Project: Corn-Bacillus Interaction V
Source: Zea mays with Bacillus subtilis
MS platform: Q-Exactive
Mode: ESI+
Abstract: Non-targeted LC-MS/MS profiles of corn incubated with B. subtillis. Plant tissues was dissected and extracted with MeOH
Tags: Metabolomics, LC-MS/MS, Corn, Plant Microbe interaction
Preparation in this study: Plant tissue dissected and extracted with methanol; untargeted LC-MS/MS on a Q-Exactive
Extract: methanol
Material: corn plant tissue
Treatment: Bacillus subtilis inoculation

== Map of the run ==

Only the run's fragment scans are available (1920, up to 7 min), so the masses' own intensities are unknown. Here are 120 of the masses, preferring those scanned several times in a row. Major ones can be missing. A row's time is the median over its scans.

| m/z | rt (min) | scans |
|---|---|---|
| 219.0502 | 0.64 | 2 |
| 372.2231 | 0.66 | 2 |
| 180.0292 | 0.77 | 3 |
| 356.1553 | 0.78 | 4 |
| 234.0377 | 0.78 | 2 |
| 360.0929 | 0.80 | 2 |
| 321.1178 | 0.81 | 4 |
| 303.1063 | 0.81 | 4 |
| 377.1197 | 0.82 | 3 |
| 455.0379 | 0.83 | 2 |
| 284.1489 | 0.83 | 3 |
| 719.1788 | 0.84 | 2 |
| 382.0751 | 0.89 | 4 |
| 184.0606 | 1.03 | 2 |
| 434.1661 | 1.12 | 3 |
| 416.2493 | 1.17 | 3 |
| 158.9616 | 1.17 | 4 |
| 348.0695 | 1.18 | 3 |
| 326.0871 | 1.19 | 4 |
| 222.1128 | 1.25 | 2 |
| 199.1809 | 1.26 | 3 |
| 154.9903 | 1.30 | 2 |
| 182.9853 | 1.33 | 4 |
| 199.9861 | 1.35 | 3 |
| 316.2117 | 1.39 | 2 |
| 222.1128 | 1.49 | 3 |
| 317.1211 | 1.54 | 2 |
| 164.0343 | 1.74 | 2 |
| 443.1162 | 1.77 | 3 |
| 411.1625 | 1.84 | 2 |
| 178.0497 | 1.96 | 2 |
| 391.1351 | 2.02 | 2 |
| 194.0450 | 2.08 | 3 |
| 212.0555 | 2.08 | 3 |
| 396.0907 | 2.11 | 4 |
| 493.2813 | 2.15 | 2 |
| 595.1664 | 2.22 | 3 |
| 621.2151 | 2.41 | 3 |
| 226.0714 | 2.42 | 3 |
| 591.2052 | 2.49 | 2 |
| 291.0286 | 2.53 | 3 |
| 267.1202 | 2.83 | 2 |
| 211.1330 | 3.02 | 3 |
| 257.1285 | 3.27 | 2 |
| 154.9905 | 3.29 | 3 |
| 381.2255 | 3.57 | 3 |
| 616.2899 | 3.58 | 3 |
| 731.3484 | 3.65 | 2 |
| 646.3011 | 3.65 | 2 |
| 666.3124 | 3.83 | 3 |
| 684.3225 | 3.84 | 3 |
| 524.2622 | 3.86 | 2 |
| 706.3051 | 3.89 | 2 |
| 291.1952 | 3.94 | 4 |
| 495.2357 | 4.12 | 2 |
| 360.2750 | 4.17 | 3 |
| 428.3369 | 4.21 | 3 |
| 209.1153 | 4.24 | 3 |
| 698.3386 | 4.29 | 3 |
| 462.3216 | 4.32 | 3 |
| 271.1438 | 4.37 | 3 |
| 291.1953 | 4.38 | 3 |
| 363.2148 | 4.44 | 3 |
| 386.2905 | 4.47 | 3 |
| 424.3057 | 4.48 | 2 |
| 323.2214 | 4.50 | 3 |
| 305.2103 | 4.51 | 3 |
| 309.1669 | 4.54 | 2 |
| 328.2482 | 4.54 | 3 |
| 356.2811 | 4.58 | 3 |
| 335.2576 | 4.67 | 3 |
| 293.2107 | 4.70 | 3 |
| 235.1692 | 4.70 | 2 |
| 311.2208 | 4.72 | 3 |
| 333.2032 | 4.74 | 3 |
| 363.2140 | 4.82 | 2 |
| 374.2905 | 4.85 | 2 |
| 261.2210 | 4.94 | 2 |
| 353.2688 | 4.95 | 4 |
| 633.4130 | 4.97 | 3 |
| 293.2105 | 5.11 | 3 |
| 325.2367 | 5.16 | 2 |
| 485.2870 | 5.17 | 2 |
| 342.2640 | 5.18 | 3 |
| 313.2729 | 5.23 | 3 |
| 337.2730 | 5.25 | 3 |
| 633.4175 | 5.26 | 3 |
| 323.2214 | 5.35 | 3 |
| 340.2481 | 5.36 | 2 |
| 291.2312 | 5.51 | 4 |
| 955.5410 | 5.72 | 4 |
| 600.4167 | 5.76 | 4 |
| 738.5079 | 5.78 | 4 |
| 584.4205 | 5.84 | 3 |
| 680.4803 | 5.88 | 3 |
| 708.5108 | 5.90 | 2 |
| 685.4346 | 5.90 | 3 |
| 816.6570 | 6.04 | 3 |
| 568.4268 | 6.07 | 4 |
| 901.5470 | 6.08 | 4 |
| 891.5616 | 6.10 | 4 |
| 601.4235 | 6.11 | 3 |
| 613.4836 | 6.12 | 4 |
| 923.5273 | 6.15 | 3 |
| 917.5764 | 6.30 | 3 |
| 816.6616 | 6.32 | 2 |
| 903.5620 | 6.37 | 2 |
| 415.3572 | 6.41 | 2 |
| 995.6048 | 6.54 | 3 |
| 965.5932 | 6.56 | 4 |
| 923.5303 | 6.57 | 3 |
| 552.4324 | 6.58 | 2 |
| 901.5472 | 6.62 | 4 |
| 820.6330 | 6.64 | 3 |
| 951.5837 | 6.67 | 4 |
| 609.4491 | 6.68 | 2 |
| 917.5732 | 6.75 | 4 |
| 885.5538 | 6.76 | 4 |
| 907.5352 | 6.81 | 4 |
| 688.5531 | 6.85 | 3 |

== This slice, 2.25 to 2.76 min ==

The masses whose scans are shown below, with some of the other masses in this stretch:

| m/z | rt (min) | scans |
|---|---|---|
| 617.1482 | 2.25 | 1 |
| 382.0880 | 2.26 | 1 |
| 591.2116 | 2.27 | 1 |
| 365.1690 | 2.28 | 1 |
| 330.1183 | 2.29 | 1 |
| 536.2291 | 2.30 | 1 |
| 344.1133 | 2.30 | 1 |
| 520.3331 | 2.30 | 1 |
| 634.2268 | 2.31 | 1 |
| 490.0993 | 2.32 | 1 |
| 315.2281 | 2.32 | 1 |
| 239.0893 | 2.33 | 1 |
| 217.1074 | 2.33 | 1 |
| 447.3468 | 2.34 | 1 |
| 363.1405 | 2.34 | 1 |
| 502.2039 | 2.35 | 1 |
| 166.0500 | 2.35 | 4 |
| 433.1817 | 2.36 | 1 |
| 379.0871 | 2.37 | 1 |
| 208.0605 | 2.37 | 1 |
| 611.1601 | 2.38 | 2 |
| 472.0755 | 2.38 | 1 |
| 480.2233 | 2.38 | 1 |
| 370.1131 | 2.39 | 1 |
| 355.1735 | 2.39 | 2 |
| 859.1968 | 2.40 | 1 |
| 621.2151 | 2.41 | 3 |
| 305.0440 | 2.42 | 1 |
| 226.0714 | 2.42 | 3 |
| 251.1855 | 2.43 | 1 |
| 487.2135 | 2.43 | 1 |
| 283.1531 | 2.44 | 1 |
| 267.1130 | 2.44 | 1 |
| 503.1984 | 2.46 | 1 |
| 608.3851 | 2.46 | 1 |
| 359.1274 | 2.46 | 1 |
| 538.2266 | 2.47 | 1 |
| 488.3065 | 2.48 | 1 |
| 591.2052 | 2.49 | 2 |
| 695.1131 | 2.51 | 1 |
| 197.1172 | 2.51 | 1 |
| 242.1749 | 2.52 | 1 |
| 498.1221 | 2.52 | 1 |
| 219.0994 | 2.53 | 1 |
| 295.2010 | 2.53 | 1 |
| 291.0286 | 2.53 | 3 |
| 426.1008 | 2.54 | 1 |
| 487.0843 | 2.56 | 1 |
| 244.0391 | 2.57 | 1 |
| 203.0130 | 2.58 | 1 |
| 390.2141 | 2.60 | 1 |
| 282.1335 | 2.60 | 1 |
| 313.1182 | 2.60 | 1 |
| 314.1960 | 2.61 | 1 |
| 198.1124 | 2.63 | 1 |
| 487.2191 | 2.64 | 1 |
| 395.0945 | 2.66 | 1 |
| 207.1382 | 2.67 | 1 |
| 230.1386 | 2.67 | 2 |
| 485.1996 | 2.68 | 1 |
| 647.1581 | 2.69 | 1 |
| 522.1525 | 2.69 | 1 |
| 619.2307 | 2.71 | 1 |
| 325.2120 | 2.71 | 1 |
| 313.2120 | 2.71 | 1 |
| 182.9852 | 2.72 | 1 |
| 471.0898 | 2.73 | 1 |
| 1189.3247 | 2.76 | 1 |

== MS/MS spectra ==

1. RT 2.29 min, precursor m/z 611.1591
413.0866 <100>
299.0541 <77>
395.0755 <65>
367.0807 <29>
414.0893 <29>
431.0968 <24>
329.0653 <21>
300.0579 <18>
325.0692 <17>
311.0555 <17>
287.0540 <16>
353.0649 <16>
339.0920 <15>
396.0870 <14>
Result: Composition C27H31O16+; not identified further. Confidence 1.00.
Peak assignments:
  431.0968: C21H19O10+ (C6H12O6 lost)
  413.0866: C21H17O9+ (C6H14O7 lost)
  367.0807: C20H15O7+
  353.0649: C19H13O7+
  339.0920: C12H19O11+
  329.0653: C17H13O7+
  325.0692: C18H13O6+
  311.0555: C17H11O6+
  299.0541: C16H11O6+
  287.0540: C15H11O6+

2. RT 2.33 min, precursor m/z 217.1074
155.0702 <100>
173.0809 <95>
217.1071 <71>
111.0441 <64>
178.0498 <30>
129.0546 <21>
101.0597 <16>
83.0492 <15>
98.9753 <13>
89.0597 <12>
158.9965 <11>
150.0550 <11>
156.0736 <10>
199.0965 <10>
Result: Tentatively Lactone G (AA-DEG), O=C1CCCCC(=O)OCCOCCO1 (C10H16O5, [M+H]+). A better scan would help confirm this. Confidence 0.58.
Peak assignments:
  217.1071: precursor
  199.0965: C10H15O4+ (H2O lost)
  173.0809: C8H13O4+ (C2H4O lost)
  155.0702: C8H11O3+ (C2H6O2 lost)
  129.0546: C6H9O3+ (C4H8O2 lost)
  111.0441: C6H7O2+ (C4H10O3 lost)
  101.0597: C5H9O2+ (C5H8O3 lost)
  89.0597: C4H9O2+ (C6H8O3 lost)
  83.0492: C5H7O+ (C5H10O4 lost)
Possible structures for C10H16O5 [M+H]+ (probability):
  Lactone G (AA-DEG), O=C1CCCCC(=O)OCCOCCO1: 58%
  something else: 42%

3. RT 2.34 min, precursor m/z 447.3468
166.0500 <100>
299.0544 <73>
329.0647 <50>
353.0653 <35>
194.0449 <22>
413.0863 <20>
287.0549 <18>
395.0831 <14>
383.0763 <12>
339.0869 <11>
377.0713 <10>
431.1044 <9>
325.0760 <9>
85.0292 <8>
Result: Best ion formula, uncertain: C28H47O4+. A better scan would help confirm this. Some main peaks are unassigned, so the spectrum may be mixed.

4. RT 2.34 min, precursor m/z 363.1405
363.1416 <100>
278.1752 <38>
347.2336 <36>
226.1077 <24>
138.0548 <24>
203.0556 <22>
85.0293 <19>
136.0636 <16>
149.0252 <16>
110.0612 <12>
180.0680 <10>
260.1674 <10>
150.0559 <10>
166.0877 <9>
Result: Composition C17H24NaO7+; not identified further. A better scan would help confirm this. Some main peaks are unassigned, so the spectrum may be mixed.

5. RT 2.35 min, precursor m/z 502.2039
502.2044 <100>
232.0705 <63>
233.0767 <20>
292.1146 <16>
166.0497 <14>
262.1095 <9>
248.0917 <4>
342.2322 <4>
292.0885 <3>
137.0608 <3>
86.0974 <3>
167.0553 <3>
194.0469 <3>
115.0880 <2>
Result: C24H33NNaO9+; most likely C24H33NO9 as [M+Na]+. No structure assigned. A better scan would help confirm this. Confidence 0.73.
Peak assignments:
  502.2044: precursor
  292.1146: C13H19NNaO5+
  248.0917: C13H14NO4+
  232.0705: C11H13NaO4+•
  166.0497: C8H8NO3+
  137.0608: C8H9O2+
  86.0974: C5H12N+
Possible structures for C24H33NO9 [M+Na]+ (probability):
  COc1cc(C(NCCO)C(CO)Oc2c(OC)cc(C=CCO)cc2OC)cc(OC)c1O (in silico): 14%
  something else: 86%

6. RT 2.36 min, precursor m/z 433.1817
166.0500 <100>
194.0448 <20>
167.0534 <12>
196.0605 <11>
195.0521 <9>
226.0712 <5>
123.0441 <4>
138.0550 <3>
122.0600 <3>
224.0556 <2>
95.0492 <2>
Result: C18H29N2O10+; most likely C18H25NO10 as [M+NH4]+. No structure assigned. Confidence 0.80.
Peak assignments:
  226.0712: C10H12NO5+
  196.0605: C9H10NO4+
  194.0448: C9H8NO4+
  166.0500: C8H8NO3+
  123.0441: C7H7O2+

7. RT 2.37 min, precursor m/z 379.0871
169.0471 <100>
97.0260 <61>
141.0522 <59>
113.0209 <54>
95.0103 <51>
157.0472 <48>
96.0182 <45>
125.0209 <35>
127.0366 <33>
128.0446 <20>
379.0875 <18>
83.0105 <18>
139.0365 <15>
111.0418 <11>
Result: Low-mass fragments fit 96.0182 C3H2N3O+.

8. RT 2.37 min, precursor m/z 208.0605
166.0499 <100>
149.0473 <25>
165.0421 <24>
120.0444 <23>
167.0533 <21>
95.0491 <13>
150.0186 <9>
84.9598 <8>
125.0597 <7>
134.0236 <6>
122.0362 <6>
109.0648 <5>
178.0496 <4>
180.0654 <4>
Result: Best ion formula, uncertain: C10H10NO4+. Confidence 0.81.
Peak assignments:
  180.0654: C9H10NO3+ (CO lost)
  178.0496: C9H8NO3+ (CH2O lost)
  166.0499: C8H8NO3+ (C2H2O lost)
  165.0421: C8H7NO3+•
  150.0186: C7H4NO3+ (C3H6O lost)
  149.0473: C8H7NO2+•
  134.0236: C7H4NO2+ (C3H6O2 lost)
  125.0597: C7H9O2+ (C3HNO2 lost)
  120.0444: C7H6NO+ (C3H4O3 lost)
  109.0648: C7H9O+ (C3HNO3 lost)
  95.0491: C6H7O+ (C4H3NO3 lost)

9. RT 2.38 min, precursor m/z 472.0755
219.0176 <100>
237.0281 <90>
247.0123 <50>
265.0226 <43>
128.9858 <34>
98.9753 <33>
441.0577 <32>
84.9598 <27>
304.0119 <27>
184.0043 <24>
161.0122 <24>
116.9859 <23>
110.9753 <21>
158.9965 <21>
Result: Reads as metal adduct ion. Confidence 0.78.

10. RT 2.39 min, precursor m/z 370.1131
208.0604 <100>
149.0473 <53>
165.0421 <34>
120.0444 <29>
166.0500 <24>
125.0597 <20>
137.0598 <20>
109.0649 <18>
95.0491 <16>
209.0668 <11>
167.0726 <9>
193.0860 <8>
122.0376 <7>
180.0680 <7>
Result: C16H20NO9+; most likely C16H19NO9 as [M+H]+. No structure assigned. Confidence 0.75.
Peak assignments:
  208.0604: C10H10NO4+ (C6H10O5 lost)
  193.0860: C11H13O3+ (C5H7NO6 lost)
  166.0500: C8H8NO3+
  165.0421: C8H7NO3+•
  149.0473: C8H7NO2+•
  137.0598: C8H9O2+
  125.0597: C7H9O2+
  120.0444: C7H6NO+
  109.0649: C7H9O+
  95.0491: C6H7O+

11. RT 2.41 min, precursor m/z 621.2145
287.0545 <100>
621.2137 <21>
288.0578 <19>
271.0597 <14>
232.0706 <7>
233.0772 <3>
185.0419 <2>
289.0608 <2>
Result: [M+Na]+ of C28H38O14; a weak lead is COc1cc(C(O)C(COC2OC(CO)C(O)C(O)C2O)Oc2c(OC)cc(C=CCO)cc2OC)cc(OC)c1O or something close to it. Confidence 0.52.
Peak assignments:
  621.2137: precursor
  271.0597: C15H11O5+
Possible structures for C28H38O14 [M+Na]+ (probability):
  COc1cc(C(O)C(COC2OC(CO)C(O)C(O)C2O)Oc2c(OC)cc(C=CCO)cc2OC)cc(OC)c1O: 17%
  COc1cc(C(OC2OC(CO)C(O)C(O)C2O)C(CO)Oc2c(OC)cc(C=CCO)cc2OC)cc(OC)c1O: 5%
  COc1cc(C(O)C(COC2C(O)OC(CO)C(O)C2O)Oc2c(OC)cc(C=CCO)cc2OC)cc(OC)c1O: 4%
  something else: 74%

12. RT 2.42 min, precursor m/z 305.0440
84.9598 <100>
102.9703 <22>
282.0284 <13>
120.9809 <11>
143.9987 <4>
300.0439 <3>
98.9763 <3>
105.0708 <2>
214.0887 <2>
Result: Reads as inorganic or metal-containing ion. Confidence 0.80.

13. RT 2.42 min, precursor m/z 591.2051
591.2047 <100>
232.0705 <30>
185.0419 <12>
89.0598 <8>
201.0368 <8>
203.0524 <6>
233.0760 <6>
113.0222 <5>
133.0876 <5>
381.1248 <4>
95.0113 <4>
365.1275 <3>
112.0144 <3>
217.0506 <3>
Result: C27H36NaO13+; most likely C27H36O13 as [M+Na]+. No structure assigned. Confidence 0.97.
Peak assignments:
  591.2047: precursor
  365.1275: C11H25O13+
  232.0705: C11H13NaO4+•
  217.0506: C12H9O4+
  203.0524: C6H12NaO6+
  201.0368: C6H10NaO6+
  185.0419: C6H10NaO5+
  95.0113: C3H4NaO2+
  89.0598: C4H9O2+
Possible structures for C27H36O13 [M+Na]+ (probability):
  Citrusin B, COc1cc(C(O)C(CO)Oc2c(OC)cc(C=CCO)cc2OC)ccc1OC1OC(CO)C(O)C(O)C1O: 6%
  COc1cc(C(O)C(COC2OC(CO)C(O)C(O)C2O)Oc2c(OC)cc(C=CCO)cc2OC)ccc1O: 5%
  Guaiacylglycerol beta-sinapyl ether 7-O-glucoside, COc1cc(C(OC2OC(CO)C(O)C(O)C2O)C(CO)Oc2c(OC)cc(C=CCO)cc2OC)ccc1O: 5%
  something else: 84%

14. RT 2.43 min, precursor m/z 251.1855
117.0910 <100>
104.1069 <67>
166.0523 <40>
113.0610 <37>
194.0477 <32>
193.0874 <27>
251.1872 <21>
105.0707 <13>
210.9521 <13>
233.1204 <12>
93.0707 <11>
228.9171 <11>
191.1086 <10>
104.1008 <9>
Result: Best ion formula, uncertain: C12H27O5+. A better scan would help confirm this.

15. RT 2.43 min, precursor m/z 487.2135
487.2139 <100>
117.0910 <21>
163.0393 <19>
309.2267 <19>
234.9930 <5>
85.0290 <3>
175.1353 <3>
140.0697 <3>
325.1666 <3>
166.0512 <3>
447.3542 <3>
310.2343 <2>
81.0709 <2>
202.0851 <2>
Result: C21H36NaO11+; most likely C21H36O11 as [M+Na]+. No structure assigned. A better scan would help confirm this. Confidence 0.72.
Peak assignments:
  487.2139: precursor
  325.1666: C17H25O6+
  309.2267: C15H33O6+ (C6H3NaO5 lost)
  163.0393: C9H7O3+
  117.0910: C6H13O2+
  85.0290: C4H5O2+
  81.0709: C6H9+

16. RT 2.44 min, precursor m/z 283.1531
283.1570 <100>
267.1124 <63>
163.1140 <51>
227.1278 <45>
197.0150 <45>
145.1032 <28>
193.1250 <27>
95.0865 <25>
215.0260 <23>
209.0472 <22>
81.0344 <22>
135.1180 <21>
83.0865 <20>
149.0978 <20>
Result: Low-mass fragments fit 95.0865 C7H11+, 83.0865 C6H11+, 81.0344 C5H5O+.

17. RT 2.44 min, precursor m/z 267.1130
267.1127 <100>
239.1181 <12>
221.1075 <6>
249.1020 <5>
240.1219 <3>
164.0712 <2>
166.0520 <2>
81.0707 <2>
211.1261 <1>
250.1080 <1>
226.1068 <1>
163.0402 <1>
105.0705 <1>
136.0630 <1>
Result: Composition C16H15N2O2+; not identified further. Confidence 0.94.
Peak assignments:
  267.1127: precursor
  249.1020: C16H13N2O+ (H2O lost)
  239.1181: C15H15N2O+ (CO lost)
  221.1075: C15H13N2+ (CH2O2 lost)
  166.0520: C11H6N2+•
  164.0712: C9H10NO2+ (C7H5N lost)
  105.0705: C8H9+ (C8H6N2O2 lost)
  81.0707: C6H9+ (C10H6N2O2 lost)

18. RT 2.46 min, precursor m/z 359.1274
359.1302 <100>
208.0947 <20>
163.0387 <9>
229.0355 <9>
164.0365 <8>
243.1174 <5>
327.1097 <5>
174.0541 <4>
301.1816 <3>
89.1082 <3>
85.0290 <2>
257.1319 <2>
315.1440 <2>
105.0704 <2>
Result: Low-mass fragments fit 105.0704 C8H9+, 89.1082 C4H13N2+, 85.0290 C4H5O2+.

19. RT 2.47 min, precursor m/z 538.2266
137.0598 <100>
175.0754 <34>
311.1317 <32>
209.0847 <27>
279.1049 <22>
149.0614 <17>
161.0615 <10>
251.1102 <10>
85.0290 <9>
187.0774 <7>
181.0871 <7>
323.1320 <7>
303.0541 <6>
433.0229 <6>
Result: Composition C26H36NO11+; not identified further. Confidence 0.99.
Peak assignments:
  323.1320: C13H23O9+
  311.1317: C12H23O9+
  279.1049: C21H13N+•
  209.0847: C14H11NO+•
  181.0871: C10H13O3+
  175.0754: C11H11O2+
  137.0598: C8H9O2+
  85.0290: C4H5O2+

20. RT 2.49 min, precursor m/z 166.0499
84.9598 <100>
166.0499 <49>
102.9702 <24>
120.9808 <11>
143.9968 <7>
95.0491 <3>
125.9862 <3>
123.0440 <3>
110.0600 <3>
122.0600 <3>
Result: Likely calcium adduct ion: CaC2H12N3O3+. Confidence 0.59.

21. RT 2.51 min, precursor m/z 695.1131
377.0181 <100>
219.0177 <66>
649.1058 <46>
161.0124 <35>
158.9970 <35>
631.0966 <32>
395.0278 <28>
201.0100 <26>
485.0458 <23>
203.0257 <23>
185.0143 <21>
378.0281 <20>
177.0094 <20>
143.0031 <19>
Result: Mass differences fit CH2O2 to 649.1058, CH2O2 + H2O to 631.0966. Candidate ion formulas, none certain: C26H33O18P2+, score 0.12.

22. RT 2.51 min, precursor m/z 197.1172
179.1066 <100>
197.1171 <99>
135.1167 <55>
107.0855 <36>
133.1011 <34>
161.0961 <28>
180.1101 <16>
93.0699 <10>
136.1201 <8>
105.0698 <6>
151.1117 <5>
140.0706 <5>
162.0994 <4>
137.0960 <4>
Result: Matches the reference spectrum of Loliolide. Formula C11H16O3, ion [M+H]+, structure CC1(C)CC(O)CC2(C)OC(=O)C=C12.
Peak assignments:
  197.1171: precursor
  179.1066: C11H15O2+ (H2O lost)
  161.0961: C11H13O+ (2 H2O lost)
  151.1117: C10H15O+ (CH2O2 lost)
  137.0960: C9H13O+ (C2H4O2 lost)
  135.1167: C10H15+ (CH2O3 lost)
  133.1011: C10H13+ (CH2O2 + H2O lost)
  107.0855: C8H11+ (C3H6O3 lost)
  105.0698: C8H9+ (C3H8O3 lost)
  93.0699: C7H9+ (C4H8O3 lost)

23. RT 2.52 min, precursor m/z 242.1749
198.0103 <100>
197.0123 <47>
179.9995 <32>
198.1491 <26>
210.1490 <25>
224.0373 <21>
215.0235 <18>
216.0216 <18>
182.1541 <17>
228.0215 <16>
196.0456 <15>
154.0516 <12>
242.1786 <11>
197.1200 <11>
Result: Best ion formula, uncertain: C13H24NO3+. Some main peaks are unassigned, so the spectrum may be mixed.

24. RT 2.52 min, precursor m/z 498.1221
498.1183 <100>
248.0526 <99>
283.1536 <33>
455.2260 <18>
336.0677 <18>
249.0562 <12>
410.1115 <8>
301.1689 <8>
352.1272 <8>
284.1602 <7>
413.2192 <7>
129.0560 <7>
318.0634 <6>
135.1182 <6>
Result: Best ion formula, uncertain: C19H25NNaO13+. Confidence 0.51.
Peak assignments:
  498.1183: precursor
  336.0677: C13H15NNaO8+ (C6H10O5 lost)
  283.1536: C15H23O5+
  248.0526: C10H11NNaO5+

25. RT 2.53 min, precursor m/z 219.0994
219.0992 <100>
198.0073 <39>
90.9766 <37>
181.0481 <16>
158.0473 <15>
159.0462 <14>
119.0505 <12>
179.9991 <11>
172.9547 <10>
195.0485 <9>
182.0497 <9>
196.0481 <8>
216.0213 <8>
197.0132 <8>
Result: Appears at about the same time as scan 22, and together they fit one molecule, C11H16O3, as [M+H]+ there and [M+Na]+ here. The ion is then C11H16NaO3+.

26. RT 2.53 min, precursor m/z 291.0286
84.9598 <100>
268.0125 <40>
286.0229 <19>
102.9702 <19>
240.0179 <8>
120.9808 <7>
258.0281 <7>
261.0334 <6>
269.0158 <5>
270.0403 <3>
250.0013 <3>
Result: Likely calcium adduct ion: CaC11H11N2O5+. Confidence 0.65.

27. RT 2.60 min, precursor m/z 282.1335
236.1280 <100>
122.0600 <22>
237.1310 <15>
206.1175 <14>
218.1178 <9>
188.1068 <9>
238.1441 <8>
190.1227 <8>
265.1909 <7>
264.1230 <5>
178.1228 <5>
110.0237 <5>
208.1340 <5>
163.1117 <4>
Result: C14H20NO5+; most likely C14H19NO5 as [M+H]+. No structure assigned. Confidence 0.94.
Peak assignments:
  264.1230: C14H18NO4+ (H2O lost)
  238.1441: C13H20NO3+ (CO2 lost)
  236.1280: C13H18NO3+ (CH2O2 lost)
  218.1178: C13H16NO2+ (CH2O2 + H2O lost)
  208.1340: C12H18NO2+ (C2H2O3 lost)
  206.1175: C12H16NO2+ (C2H4O3 lost)
  190.1227: C12H16NO+ (C2H4O4 lost)
  188.1068: C12H14NO+ (C2H6O4 lost)
  178.1228: C11H16NO+ (C3H4O4 lost)
  163.1117: C11H15O+ (C3H5NO4 lost)
  122.0600: C7H8NO+ (C7H12O4 lost)
  110.0237: C5H4NO2+ (C9H16O3 lost)

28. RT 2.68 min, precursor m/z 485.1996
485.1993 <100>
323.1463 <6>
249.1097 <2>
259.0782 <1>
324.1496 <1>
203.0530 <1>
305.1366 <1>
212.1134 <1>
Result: C21H34NaO11+; most likely C21H34O11 as [M+Na]+. No structure assigned. Confidence 0.99.
Peak assignments:
  485.1993: precursor
  323.1463: C15H24NaO6+ (C6H10O5 lost)
  305.1366: C15H22NaO5+ (C6H12O6 lost)
  259.0782: C9H16NaO7+
  249.1097: C12H18NaO4+
  203.0530: C6H12NaO6+

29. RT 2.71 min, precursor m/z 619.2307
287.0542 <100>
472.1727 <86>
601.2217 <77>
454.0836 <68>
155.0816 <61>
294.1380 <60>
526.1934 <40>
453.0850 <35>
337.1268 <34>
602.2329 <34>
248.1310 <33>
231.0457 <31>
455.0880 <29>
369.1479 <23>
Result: Best formula C28H32F2N6O8 as [M+H]+; not identified further.
Peak assignments:
  602.2329: C28H32F2N6O7+•
  601.2217: C28H31F2N6O7+ (H2O lost)
  526.1934: C25H28N5O8+ (C3H5F2N lost)
  472.1727: C23H26N3O8+ (C5H7F2N3 lost)
  453.0850: C18H15F2N4O8+ (C10H18N2 lost)

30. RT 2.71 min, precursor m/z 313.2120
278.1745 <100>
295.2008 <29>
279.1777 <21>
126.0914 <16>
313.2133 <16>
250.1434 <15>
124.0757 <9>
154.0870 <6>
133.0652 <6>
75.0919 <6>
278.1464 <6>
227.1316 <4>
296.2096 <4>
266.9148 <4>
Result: Best ion formula, uncertain: C16H29N2O4+. Confidence 0.63.
Peak assignments:
  313.2133: precursor
  295.2008: C16H27N2O3+ (H2O lost)
  278.1745: C16H24NO3+ (H2O + NH3 lost)
  250.1434: C14H20NO3+
  154.0870: C8H12NO2+ (C8H17NO2 lost)
  133.0652: C9H9O+
  126.0914: C7H12NO+ (C9H17NO3 lost)
  124.0757: C7H10NO+ (C9H19NO3 lost)
  75.0919: C3H11N2+

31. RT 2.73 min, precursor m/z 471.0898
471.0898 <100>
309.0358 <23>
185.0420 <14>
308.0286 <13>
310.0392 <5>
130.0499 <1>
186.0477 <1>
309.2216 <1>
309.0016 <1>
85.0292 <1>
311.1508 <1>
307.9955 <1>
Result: Composition C21H20NaO11+; not identified further. Confidence 0.99.
Peak assignments:
  471.0898: precursor
  309.0358: C15H10NaO6+ (C6H10O5 lost)
  308.0286: C15H9NaO6+•
  185.0420: C6H10NaO5+
  85.0292: C4H5O2+

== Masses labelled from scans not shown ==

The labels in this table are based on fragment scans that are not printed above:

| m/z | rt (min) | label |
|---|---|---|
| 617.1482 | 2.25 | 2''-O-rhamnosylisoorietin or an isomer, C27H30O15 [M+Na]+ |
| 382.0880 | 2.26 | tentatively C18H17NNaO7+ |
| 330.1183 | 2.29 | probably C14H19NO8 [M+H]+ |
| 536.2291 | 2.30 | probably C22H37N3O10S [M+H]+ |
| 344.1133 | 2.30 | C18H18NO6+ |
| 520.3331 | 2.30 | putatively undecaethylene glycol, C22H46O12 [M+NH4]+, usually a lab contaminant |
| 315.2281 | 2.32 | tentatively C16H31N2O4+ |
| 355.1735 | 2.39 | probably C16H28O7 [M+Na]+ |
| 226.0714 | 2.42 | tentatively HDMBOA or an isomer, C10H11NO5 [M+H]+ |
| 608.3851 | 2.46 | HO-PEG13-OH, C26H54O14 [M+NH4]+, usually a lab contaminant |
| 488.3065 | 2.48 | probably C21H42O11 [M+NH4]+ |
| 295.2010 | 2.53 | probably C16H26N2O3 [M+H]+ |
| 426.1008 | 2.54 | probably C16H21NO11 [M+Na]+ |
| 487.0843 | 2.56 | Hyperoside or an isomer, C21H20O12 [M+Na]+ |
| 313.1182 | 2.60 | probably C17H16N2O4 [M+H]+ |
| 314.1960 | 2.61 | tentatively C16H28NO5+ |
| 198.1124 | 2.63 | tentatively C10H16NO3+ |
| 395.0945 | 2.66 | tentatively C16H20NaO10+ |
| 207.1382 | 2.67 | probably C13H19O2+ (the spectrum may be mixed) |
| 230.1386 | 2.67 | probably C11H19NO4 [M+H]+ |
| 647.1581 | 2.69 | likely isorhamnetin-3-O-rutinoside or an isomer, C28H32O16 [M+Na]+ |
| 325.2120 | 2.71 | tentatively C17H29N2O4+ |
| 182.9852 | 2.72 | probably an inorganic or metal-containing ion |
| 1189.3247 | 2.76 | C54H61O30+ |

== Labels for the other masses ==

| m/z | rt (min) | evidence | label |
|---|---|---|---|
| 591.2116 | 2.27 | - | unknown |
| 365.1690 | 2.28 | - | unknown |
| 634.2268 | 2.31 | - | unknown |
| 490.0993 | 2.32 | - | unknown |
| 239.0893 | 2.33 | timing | probably [M+Na]+ of the molecule that gives 217.1074 (tentatively Lactone G (AA-DEG)), usually a lab contaminant |
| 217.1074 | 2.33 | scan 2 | tentatively Lactone G (AA-DEG), C10H16O5 [M+H]+, usually a lab contaminant |
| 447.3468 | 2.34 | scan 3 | tentatively C28H47O4+ (the spectrum may be mixed) |
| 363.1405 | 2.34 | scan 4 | probably C17H24NaO7+ (the spectrum may be mixed) |
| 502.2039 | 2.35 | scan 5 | probably C24H33NO9 [M+Na]+ |
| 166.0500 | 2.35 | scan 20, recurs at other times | probably a calcium adduct ion (perhaps background, or a peak's tail) |
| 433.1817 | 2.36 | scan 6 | probably C18H25NO10 [M+NH4]+ |
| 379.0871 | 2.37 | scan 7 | unknown |
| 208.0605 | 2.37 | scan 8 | tentatively C10H10NO4+ |
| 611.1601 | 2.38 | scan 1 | C27H31O16+ |
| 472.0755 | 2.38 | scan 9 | probably a metal adduct ion |
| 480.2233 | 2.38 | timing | probably [M+H]+ of the molecule that gives 502.2039 (C24H33NO9) |
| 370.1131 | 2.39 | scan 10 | probably C16H19NO9 [M+H]+ |
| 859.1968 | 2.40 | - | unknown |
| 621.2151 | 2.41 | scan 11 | tentatively COc1cc(C(O)C(COC2OC(CO)C(O)C(O)C2O)Oc2c(OC)cc(C=CCO)cc2OC)cc(OC)c1O or an isomer, C28H38O14 [M+Na]+ |
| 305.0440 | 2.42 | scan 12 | probably an inorganic or metal-containing ion |
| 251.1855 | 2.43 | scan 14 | tentatively C12H27O5+ |
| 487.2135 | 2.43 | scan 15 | probably C21H36O11 [M+Na]+ |
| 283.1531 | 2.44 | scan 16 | unknown |
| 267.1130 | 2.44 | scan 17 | C16H15N2O2+ |
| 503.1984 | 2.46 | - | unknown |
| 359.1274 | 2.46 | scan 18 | unknown |
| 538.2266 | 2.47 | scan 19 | C26H36NO11+ |
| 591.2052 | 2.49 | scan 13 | probably C27H36O13 [M+Na]+ |
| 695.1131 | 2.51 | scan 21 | unknown |
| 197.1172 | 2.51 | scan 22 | putatively Loliolide, C11H16O3 [M+H]+ |
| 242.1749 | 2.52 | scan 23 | tentatively C13H24NO3+ (the spectrum may be mixed) |
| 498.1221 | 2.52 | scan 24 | tentatively C19H25NNaO13+ |
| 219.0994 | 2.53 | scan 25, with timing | probably [M+Na]+ of the molecule that gives 197.1172 (putatively Loliolide) |
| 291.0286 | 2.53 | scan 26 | probably a calcium adduct ion |
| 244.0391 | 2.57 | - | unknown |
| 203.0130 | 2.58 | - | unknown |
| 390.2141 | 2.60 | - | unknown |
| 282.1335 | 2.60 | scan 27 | probably C14H19NO5 [M+H]+ |
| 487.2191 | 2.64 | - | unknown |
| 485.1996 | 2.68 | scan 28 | probably C21H34O11 [M+Na]+ |
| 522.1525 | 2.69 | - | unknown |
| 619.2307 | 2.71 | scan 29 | probably C28H32F2N6O8 [M+H]+ |
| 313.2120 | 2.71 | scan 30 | tentatively C16H29N2O4+ |
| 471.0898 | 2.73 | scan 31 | C21H20NaO11+ |

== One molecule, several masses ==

- At 2.33 min, 2 masses probably come from one molecule, tentatively Lactone G (AA-DEG) (C10H16O5), usually a lab contaminant: 217.1074 [M+H]+ and 239.0893 [M+Na]+.
- At 2.35 min, 2 masses probably come from one molecule, C24H33NO9: 502.2039 [M+Na]+ and 480.2233 [M+H]+.
- At 2.51 min, 2 masses probably come from one molecule, putatively Loliolide (C11H16O3): 197.1172 [M+H]+ and 219.0994 [M+Na]+.